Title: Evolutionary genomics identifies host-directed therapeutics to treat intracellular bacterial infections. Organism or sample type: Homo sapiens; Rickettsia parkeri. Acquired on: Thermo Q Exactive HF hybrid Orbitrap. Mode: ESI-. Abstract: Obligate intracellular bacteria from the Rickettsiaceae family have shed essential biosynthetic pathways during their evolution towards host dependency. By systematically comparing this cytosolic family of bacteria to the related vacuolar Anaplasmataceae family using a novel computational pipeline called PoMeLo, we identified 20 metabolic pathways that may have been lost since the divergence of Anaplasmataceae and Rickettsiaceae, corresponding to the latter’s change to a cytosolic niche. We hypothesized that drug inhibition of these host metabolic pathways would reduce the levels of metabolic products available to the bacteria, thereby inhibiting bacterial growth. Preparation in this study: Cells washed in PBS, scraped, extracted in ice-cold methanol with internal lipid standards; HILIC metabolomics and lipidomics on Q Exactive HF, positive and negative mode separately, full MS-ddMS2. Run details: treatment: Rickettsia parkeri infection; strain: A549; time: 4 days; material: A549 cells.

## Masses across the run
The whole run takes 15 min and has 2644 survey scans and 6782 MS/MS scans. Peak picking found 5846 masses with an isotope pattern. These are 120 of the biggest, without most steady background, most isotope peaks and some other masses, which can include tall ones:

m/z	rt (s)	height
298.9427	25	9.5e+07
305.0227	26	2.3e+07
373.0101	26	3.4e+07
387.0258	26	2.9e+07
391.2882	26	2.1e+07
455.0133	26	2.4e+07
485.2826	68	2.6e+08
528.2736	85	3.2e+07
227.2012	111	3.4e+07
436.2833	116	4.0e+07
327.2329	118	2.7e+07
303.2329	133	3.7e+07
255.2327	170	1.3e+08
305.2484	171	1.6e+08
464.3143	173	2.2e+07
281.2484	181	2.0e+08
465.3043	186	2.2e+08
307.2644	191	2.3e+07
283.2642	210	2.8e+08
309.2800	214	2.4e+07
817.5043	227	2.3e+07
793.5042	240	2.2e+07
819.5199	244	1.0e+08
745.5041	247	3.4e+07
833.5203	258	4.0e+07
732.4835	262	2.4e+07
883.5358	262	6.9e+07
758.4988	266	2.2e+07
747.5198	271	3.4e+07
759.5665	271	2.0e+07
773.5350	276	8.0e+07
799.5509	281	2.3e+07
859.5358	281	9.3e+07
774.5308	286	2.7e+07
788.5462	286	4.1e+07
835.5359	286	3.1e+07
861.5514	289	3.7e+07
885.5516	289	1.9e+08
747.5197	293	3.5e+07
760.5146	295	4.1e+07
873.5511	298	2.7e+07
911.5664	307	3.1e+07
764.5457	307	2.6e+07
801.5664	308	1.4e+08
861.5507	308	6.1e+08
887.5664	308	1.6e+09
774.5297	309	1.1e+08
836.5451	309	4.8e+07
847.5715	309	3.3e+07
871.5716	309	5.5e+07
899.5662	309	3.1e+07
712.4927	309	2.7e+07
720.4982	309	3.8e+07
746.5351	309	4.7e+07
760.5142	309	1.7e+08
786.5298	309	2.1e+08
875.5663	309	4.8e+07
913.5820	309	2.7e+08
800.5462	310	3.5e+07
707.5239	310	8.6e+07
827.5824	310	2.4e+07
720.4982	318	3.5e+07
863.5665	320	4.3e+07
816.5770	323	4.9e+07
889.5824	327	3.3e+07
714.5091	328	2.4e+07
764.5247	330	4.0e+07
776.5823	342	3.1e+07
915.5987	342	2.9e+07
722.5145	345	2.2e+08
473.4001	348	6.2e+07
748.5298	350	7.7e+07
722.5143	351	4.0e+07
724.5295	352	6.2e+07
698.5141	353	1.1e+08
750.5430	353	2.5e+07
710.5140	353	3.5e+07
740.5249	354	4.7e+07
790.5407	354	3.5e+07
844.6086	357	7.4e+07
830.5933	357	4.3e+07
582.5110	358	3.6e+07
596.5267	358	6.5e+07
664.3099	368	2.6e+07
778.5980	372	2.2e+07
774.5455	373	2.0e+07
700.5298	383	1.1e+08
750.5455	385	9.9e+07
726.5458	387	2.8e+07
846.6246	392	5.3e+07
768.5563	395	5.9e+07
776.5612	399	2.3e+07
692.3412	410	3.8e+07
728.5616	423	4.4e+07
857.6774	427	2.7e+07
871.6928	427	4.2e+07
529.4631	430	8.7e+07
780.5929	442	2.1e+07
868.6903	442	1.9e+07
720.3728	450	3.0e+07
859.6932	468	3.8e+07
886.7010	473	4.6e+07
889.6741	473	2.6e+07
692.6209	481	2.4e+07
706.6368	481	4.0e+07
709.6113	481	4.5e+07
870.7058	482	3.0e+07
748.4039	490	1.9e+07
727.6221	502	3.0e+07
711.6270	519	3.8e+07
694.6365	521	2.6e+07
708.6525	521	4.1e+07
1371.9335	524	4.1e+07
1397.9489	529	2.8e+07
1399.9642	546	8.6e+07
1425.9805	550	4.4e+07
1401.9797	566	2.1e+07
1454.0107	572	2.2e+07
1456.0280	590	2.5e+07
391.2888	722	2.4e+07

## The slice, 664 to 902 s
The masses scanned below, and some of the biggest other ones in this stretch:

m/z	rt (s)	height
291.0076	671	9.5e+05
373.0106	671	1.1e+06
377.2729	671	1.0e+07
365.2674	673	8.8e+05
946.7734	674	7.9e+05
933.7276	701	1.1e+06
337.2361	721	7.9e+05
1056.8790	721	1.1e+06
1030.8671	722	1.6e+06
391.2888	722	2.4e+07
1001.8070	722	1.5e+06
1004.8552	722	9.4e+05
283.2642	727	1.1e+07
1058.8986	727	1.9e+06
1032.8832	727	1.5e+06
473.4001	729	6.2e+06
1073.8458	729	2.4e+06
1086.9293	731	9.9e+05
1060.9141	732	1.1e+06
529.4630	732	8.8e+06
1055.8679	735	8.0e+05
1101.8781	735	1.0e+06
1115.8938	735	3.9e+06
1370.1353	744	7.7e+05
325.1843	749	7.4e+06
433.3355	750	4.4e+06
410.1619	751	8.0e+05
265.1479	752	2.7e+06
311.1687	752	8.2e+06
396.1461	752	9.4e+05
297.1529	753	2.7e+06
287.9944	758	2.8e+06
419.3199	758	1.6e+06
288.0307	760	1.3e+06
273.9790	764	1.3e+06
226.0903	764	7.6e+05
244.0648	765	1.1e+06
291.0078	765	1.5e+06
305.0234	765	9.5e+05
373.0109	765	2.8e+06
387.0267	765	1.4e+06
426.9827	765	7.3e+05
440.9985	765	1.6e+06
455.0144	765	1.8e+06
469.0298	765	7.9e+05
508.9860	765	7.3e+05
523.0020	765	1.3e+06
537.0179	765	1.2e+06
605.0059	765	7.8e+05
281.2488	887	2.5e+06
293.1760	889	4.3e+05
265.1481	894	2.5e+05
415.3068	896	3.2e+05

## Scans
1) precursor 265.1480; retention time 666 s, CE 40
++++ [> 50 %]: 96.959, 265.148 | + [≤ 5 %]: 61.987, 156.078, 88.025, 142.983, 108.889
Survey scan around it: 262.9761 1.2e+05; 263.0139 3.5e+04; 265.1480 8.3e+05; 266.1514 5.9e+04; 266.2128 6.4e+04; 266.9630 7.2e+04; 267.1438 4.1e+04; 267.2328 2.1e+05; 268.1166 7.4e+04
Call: Composition C12H25O4S-; not identified further. A better scan would help confirm this.

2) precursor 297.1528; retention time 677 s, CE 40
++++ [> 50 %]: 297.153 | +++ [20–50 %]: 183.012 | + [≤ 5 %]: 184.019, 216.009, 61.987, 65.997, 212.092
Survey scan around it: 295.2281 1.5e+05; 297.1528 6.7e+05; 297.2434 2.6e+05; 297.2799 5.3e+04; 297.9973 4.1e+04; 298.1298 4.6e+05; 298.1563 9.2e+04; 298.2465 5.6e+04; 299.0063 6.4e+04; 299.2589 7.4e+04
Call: Likely metal adduct ion. Confidence 0.59.

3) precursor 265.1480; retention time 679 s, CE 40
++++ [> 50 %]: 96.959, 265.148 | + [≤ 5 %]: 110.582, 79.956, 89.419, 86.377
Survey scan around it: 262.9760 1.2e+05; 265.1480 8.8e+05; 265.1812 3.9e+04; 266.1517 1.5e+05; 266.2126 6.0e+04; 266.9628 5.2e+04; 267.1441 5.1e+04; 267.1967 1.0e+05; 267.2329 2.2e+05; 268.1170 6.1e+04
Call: Composition C12H25O4S-; not identified further. A better scan would help confirm this.

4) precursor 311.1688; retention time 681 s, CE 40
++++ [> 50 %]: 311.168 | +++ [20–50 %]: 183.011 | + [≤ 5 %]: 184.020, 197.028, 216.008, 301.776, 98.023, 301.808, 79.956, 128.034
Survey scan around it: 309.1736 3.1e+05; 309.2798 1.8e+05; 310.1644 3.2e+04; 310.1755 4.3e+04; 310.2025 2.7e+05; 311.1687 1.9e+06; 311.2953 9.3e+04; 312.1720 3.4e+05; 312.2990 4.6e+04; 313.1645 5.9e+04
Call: Likely formula C17H28O3S ([M-H]-, ion C17H27O3S-). Confidence 0.98. Class: Benzene and substituted derivatives.
Peak formulas, by exact mass: 311.168: precursor | 197.028: C9H9O3S- (loss of C8H18) | 184.020: C8H8O3S-• | 183.011: C8H7O3S- (loss of C9H20)
Ranked candidates for C17H28O3S [M-H]-: 4-undecan-3-ylbenzenesulfonic acid, CCCCCCCCC(CC)c1ccc(S(=O)(=O)O)cc1 (0.13) | 4-undecan-6-ylbenzenesulfonic acid, CCCCCC(CCCCC)c1ccc(S(=O)(=O)O)cc1 (0.11) | C11-LAS, CCCCCCC(CCCC)c1ccc(S(=O)(=O)O)cc1 (0.07) | 4-undecan-2-ylbenzenesulfonic acid, CCCCCCCCCC(C)c1ccc(S(=O)(=O)O)cc1 (0.07) | other (0.62)

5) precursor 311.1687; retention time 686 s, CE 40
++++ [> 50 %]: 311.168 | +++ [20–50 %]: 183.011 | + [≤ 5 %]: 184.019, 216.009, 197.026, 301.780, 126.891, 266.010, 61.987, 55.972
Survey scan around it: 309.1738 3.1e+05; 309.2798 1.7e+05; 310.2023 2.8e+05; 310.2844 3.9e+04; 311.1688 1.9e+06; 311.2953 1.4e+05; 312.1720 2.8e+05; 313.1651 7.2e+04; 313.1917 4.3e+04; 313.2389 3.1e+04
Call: Likely formula C17H28O3S ([M-H]-, ion C17H27O3S-). Confidence 0.97. Class: Benzene and substituted derivatives.
Peak formulas, by exact mass: 311.168: precursor | 183.011: C8H7O3S- (loss of C9H20)
Ranked candidates for C17H28O3S [M-H]-: 4-undecan-3-ylbenzenesulfonic acid, CCCCCCCCC(CC)c1ccc(S(=O)(=O)O)cc1 (0.13) | 4-undecan-6-ylbenzenesulfonic acid, CCCCCC(CCCCC)c1ccc(S(=O)(=O)O)cc1 (0.11) | C11-LAS, CCCCCCC(CCCC)c1ccc(S(=O)(=O)O)cc1 (0.07) | 4-undecan-2-ylbenzenesulfonic acid, CCCCCCCCCC(C)c1ccc(S(=O)(=O)O)cc1 (0.07) | other (0.62)

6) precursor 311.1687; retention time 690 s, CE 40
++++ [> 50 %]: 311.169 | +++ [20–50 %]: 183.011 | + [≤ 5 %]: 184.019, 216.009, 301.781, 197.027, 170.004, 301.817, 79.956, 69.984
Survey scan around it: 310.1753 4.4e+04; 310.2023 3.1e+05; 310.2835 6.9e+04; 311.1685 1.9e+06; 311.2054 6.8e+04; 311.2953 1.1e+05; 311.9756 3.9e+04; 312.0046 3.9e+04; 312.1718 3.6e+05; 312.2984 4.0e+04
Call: Likely formula C17H28O3S ([M-H]-, ion C17H27O3S-). Confidence 0.98.
Peak formulas, by exact mass: 311.169: precursor | 183.011: C8H7O3S- (loss of C9H20)
Ranked candidates for C17H28O3S [M-H]-: 4-undecan-3-ylbenzenesulfonic acid, CCCCCCCCC(CC)c1ccc(S(=O)(=O)O)cc1 (0.13) | 4-undecan-6-ylbenzenesulfonic acid, CCCCCC(CCCCC)c1ccc(S(=O)(=O)O)cc1 (0.11) | C11-LAS, CCCCCCC(CCCC)c1ccc(S(=O)(=O)O)cc1 (0.07) | 4-undecan-2-ylbenzenesulfonic acid, CCCCCCCCCC(C)c1ccc(S(=O)(=O)O)cc1 (0.07) | other (0.62)

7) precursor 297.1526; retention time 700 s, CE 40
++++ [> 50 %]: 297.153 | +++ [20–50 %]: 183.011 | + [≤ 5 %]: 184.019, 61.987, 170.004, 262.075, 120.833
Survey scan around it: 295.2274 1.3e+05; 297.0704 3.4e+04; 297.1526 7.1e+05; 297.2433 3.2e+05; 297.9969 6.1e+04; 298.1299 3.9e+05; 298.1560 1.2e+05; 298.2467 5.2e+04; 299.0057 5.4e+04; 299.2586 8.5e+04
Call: Likely formula C16H26O3S ([M-H]-, ion C16H25O3S-). Confidence 0.98. Class: Benzene and substituted derivatives.
Peak formulas, by exact mass: 297.153: precursor | 184.019: C8H8O3S-• | 183.011: C8H7O3S- (loss of C8H18)
Ranked candidates for C16H26O3S [M-H]-: 4-decan-3-ylbenzenesulfonic acid, CCCCCCCC(CC)c1ccc(S(=O)(=O)O)cc1 (0.19) | 4-decan-2-ylbenzenesulfonic acid, CCCCCCCCC(C)c1ccc(S(=O)(=O)O)cc1 (0.07) | 4-decylbenzenesulfonic acid, CCCCCCCCCCc1ccc(S(=O)(=O)O)cc1 (0.05) | 4-decan-5-ylbenzenesulfonic acid, CCCCCC(CCCC)c1ccc(S(=O)(=O)O)cc1 (0.04) | C10-LAS, CCCCCCC(CCC)c1ccc(S(=O)(=O)O)cc1 (0.04) | other (0.61)

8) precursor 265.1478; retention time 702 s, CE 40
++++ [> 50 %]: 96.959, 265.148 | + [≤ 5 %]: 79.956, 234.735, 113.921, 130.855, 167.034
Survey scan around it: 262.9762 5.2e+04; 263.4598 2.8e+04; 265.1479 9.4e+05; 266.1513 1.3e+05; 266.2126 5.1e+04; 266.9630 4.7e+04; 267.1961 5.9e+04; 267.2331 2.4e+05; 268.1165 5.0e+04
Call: Tentative composition C12H25O4S-. A better scan would help confirm this.

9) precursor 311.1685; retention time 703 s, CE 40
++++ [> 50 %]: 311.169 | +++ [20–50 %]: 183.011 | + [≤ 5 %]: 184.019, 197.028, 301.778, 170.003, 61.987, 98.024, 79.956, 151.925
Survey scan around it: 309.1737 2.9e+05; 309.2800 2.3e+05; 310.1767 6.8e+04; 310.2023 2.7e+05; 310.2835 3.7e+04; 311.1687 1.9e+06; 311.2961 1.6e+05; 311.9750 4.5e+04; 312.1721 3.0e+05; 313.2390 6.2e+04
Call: Likely formula C17H28O3S ([M-H]-, ion C17H27O3S-). Confidence 0.99. Class: Benzene and substituted derivatives.
Peak formulas, by exact mass: 311.169: precursor | 197.028: C9H9O3S- (loss of C8H18) | 183.011: C8H7O3S- (loss of C9H20)
Ranked candidates for C17H28O3S [M-H]-: 4-undecan-3-ylbenzenesulfonic acid, CCCCCCCCC(CC)c1ccc(S(=O)(=O)O)cc1 (0.13) | 4-undecan-6-ylbenzenesulfonic acid, CCCCCC(CCCCC)c1ccc(S(=O)(=O)O)cc1 (0.11) | C11-LAS, CCCCCCC(CCCC)c1ccc(S(=O)(=O)O)cc1 (0.07) | 4-undecan-2-ylbenzenesulfonic acid, CCCCCCCCCC(C)c1ccc(S(=O)(=O)O)cc1 (0.07) | other (0.62)

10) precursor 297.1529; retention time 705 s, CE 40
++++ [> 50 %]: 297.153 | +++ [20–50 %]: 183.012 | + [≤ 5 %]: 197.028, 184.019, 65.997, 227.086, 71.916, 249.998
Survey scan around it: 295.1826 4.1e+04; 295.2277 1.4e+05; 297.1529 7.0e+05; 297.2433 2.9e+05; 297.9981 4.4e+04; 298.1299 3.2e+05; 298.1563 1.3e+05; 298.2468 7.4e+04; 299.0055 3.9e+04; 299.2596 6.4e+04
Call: Likely formula C16H26O3S ([M-H]-, ion C16H25O3S-). Confidence 0.98. Class: Benzene and substituted derivatives.
Peak formulas, by exact mass: 297.153: precursor | 197.028: C9H9O3S- (loss of C7H16) | 183.012: C8H7O3S- (loss of C8H18)
Ranked candidates for C16H26O3S [M-H]-: 4-decan-3-ylbenzenesulfonic acid, CCCCCCCC(CC)c1ccc(S(=O)(=O)O)cc1 (0.18) | 4-decan-2-ylbenzenesulfonic acid, CCCCCCCCC(C)c1ccc(S(=O)(=O)O)cc1 (0.07) | 4-decylbenzenesulfonic acid, CCCCCCCCCCc1ccc(S(=O)(=O)O)cc1 (0.05) | 4-decan-5-ylbenzenesulfonic acid, CCCCCC(CCCC)c1ccc(S(=O)(=O)O)cc1 (0.04) | C10-LAS, CCCCCCC(CCC)c1ccc(S(=O)(=O)O)cc1 (0.04) | other (0.62)

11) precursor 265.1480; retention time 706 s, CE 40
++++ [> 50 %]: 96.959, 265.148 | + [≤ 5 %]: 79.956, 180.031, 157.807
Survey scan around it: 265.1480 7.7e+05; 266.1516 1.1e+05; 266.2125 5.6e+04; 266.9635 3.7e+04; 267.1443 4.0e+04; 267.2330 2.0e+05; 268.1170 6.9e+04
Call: Tentative composition C12H25O4S-.

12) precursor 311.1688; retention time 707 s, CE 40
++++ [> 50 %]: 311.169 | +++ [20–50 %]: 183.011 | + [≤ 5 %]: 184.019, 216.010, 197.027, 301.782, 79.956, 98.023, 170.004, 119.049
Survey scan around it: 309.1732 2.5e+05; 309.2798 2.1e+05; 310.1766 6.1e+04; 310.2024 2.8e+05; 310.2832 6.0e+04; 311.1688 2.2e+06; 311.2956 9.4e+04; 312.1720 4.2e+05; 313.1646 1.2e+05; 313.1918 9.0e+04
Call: Likely formula C17H28O3S ([M-H]-, ion C17H27O3S-). Confidence 0.98.
Peak formulas, by exact mass: 311.169: precursor | 197.027: C9H9O3S- (loss of C8H18) | 184.019: C8H8O3S-• | 183.011: C8H7O3S- (loss of C9H20)
Ranked candidates for C17H28O3S [M-H]-: 4-undecan-3-ylbenzenesulfonic acid, CCCCCCCCC(CC)c1ccc(S(=O)(=O)O)cc1 (0.13) | 4-undecan-6-ylbenzenesulfonic acid, CCCCCC(CCCCC)c1ccc(S(=O)(=O)O)cc1 (0.11) | C11-LAS, CCCCCCC(CCCC)c1ccc(S(=O)(=O)O)cc1 (0.07) | 4-undecan-2-ylbenzenesulfonic acid, CCCCCCCCCC(C)c1ccc(S(=O)(=O)O)cc1 (0.07) | other (0.62)

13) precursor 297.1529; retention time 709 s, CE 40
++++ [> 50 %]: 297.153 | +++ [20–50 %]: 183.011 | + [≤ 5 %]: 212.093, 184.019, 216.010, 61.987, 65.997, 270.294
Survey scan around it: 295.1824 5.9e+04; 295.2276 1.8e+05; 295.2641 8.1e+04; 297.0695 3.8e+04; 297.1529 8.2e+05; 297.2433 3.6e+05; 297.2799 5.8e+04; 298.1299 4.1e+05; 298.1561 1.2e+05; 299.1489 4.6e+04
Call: Likely metal adduct ion. Confidence 0.59.

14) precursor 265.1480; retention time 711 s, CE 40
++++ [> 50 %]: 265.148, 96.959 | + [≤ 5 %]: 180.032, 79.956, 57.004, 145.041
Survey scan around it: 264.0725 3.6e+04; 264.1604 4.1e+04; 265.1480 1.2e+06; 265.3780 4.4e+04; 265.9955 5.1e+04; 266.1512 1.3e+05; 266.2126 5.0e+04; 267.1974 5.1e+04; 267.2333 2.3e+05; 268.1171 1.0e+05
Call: Tentative composition C12H25O4S-. Confidence 0.51.
Peak formulas, by exact mass: 265.148: precursor | 96.959: HO4S- (loss of C12H24)
Ranked candidates for C12H26O4S [M-H]-: Dodecyl sulfate, CCCCCCCCCCCCOS(=O)(=O)O (0.27) | other (0.73)

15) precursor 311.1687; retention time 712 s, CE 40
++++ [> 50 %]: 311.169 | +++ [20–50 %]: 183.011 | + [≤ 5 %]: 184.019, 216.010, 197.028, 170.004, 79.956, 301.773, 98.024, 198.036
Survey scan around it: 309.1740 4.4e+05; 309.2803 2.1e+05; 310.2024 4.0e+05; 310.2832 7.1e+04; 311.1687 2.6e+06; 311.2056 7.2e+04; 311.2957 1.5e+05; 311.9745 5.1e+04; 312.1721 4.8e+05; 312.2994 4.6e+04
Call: Likely formula C17H28O3S ([M-H]-, ion C17H27O3S-). Confidence 0.99. Class: Benzene and substituted derivatives.
Peak formulas, by exact mass: 311.169: precursor | 197.028: C9H9O3S- (loss of C8H18) | 183.011: C8H7O3S- (loss of C9H20)
Ranked candidates for C17H28O3S [M-H]-: 4-undecan-3-ylbenzenesulfonic acid, CCCCCCCCC(CC)c1ccc(S(=O)(=O)O)cc1 (0.13) | 4-undecan-6-ylbenzenesulfonic acid, CCCCCC(CCCCC)c1ccc(S(=O)(=O)O)cc1 (0.11) | C11-LAS, CCCCCCC(CCCC)c1ccc(S(=O)(=O)O)cc1 (0.07) | 4-undecan-2-ylbenzenesulfonic acid, CCCCCCCCCC(C)c1ccc(S(=O)(=O)O)cc1 (0.07) | other (0.62)

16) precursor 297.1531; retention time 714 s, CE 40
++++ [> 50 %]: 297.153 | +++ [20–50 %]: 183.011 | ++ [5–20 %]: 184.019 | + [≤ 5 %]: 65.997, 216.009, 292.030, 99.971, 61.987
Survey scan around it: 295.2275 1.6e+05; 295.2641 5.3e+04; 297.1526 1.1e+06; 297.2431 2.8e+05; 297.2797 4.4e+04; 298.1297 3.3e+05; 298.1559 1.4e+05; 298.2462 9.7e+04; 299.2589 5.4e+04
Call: Likely metal adduct ion. Confidence 0.59.

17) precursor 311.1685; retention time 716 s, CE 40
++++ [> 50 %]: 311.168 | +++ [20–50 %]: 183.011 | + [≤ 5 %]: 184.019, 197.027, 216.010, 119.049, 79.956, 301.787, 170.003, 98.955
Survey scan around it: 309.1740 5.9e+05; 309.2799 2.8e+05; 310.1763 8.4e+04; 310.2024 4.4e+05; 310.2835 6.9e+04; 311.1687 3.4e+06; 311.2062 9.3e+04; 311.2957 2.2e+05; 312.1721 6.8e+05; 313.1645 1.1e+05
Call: Likely formula C17H28O3S ([M-H]-, ion C17H27O3S-). Confidence 0.99.
Peak formulas, by exact mass: 311.168: precursor | 197.027: C9H9O3S- (loss of C8H18) | 183.011: C8H7O3S- (loss of C9H20)
Ranked candidates for C17H28O3S [M-H]-: 4-undecan-3-ylbenzenesulfonic acid, CCCCCCCCC(CC)c1ccc(S(=O)(=O)O)cc1 (0.13) | 4-undecan-6-ylbenzenesulfonic acid, CCCCCC(CCCCC)c1ccc(S(=O)(=O)O)cc1 (0.11) | C11-LAS, CCCCCCC(CCCC)c1ccc(S(=O)(=O)O)cc1 (0.07) | 4-undecan-2-ylbenzenesulfonic acid, CCCCCCCCCC(C)c1ccc(S(=O)(=O)O)cc1 (0.07) | other (0.62)

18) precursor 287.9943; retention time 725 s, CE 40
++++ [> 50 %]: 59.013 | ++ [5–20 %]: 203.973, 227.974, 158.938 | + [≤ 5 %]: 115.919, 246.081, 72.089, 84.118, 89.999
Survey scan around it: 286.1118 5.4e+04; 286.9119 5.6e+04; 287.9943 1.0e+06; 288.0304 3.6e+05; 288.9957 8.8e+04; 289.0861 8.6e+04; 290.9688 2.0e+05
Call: Candidate ion formulas, none certain: C8H8N3O5P2- 0.11; C8H6N3O7S- 0.09. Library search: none.

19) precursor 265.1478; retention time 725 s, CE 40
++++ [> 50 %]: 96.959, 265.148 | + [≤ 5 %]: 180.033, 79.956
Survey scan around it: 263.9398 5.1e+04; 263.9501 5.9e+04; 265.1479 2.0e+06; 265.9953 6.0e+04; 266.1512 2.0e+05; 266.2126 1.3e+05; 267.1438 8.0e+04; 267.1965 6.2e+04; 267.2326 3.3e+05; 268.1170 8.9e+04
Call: Composition C12H25O4S-; not identified further. A better scan would help confirm this.

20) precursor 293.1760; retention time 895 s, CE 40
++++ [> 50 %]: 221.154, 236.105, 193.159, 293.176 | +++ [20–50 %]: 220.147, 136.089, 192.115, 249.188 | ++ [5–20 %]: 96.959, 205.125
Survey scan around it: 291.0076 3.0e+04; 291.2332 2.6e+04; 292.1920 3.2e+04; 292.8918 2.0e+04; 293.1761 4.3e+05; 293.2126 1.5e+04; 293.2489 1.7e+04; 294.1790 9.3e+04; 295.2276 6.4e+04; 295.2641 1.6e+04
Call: Candidate ion formulas, none certain: C17H25O4- 0.87. Assuming C17H25O4-: fragments: 221.154 C14H21O2-, 193.159 C13H21O-. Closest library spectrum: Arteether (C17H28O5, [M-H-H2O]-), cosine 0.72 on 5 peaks; too weak to name it.

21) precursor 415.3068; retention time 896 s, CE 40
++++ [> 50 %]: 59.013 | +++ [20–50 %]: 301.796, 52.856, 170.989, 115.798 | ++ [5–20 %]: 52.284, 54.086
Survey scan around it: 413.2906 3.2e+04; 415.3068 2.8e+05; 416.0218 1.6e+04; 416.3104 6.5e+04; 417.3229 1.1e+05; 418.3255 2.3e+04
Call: Tentative composition C23H43O6-. Some main peaks are unassigned, so the spectrum may be mixed.

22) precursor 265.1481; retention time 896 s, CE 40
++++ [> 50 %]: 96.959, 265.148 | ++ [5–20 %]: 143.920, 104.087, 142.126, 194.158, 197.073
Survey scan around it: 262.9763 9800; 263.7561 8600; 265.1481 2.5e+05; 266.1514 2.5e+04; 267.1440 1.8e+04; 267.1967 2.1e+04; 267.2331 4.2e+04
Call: Tentative composition C12H25O4S-. Confidence 0.62.
Peak formulas, by exact mass: 265.148: precursor | 96.959: HO4S- (loss of C12H24)

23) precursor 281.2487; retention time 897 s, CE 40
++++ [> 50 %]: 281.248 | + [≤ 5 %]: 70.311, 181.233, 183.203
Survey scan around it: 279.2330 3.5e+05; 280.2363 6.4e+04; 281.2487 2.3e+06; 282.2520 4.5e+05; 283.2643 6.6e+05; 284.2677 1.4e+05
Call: Tentative composition C18H33O2-. A better scan would help confirm this.

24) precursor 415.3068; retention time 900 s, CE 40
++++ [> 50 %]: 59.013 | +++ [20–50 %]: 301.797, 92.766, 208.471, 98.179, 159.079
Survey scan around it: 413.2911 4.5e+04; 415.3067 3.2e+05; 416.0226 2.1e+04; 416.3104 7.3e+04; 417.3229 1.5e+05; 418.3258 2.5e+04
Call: Tentative composition C23H43O6-. Some main peaks are unassigned, so the spectrum may be mixed.

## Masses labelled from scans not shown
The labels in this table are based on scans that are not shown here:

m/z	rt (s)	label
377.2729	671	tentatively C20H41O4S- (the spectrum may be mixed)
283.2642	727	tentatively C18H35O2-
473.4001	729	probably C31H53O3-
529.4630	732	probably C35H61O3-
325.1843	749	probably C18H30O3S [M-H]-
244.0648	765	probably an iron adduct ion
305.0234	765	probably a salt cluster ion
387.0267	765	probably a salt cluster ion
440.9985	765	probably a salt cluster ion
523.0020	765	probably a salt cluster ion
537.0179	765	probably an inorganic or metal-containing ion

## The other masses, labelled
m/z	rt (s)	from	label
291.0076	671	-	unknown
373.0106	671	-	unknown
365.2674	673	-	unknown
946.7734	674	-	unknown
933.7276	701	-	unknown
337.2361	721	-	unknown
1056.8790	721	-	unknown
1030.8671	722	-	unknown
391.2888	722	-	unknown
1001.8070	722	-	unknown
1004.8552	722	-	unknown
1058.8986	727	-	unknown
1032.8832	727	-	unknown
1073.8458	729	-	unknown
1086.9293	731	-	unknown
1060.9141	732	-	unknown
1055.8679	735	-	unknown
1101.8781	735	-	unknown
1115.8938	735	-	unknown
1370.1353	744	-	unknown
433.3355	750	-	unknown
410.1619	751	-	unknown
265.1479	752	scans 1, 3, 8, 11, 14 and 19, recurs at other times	probably C12H25O4S- (perhaps background, or a peak's tail)
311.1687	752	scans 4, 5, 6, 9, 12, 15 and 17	probably C17H28O3S [M-H]-
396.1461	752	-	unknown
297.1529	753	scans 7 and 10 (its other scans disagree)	probably C16H26O3S [M-H]-
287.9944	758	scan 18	unknown
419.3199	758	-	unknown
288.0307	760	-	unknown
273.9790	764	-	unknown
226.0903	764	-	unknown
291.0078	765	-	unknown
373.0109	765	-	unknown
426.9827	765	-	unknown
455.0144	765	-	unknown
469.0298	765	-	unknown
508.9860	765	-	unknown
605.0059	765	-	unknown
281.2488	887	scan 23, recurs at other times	tentatively C18H33O2- (perhaps background, or a peak's tail)
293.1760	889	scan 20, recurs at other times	unknown (perhaps background, or a peak's tail)
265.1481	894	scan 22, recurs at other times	tentatively C12H25O4S- (perhaps background, or a peak's tail)
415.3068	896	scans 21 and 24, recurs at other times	tentatively C23H43O6- (the spectrum may be mixed) (perhaps background, or a peak's tail)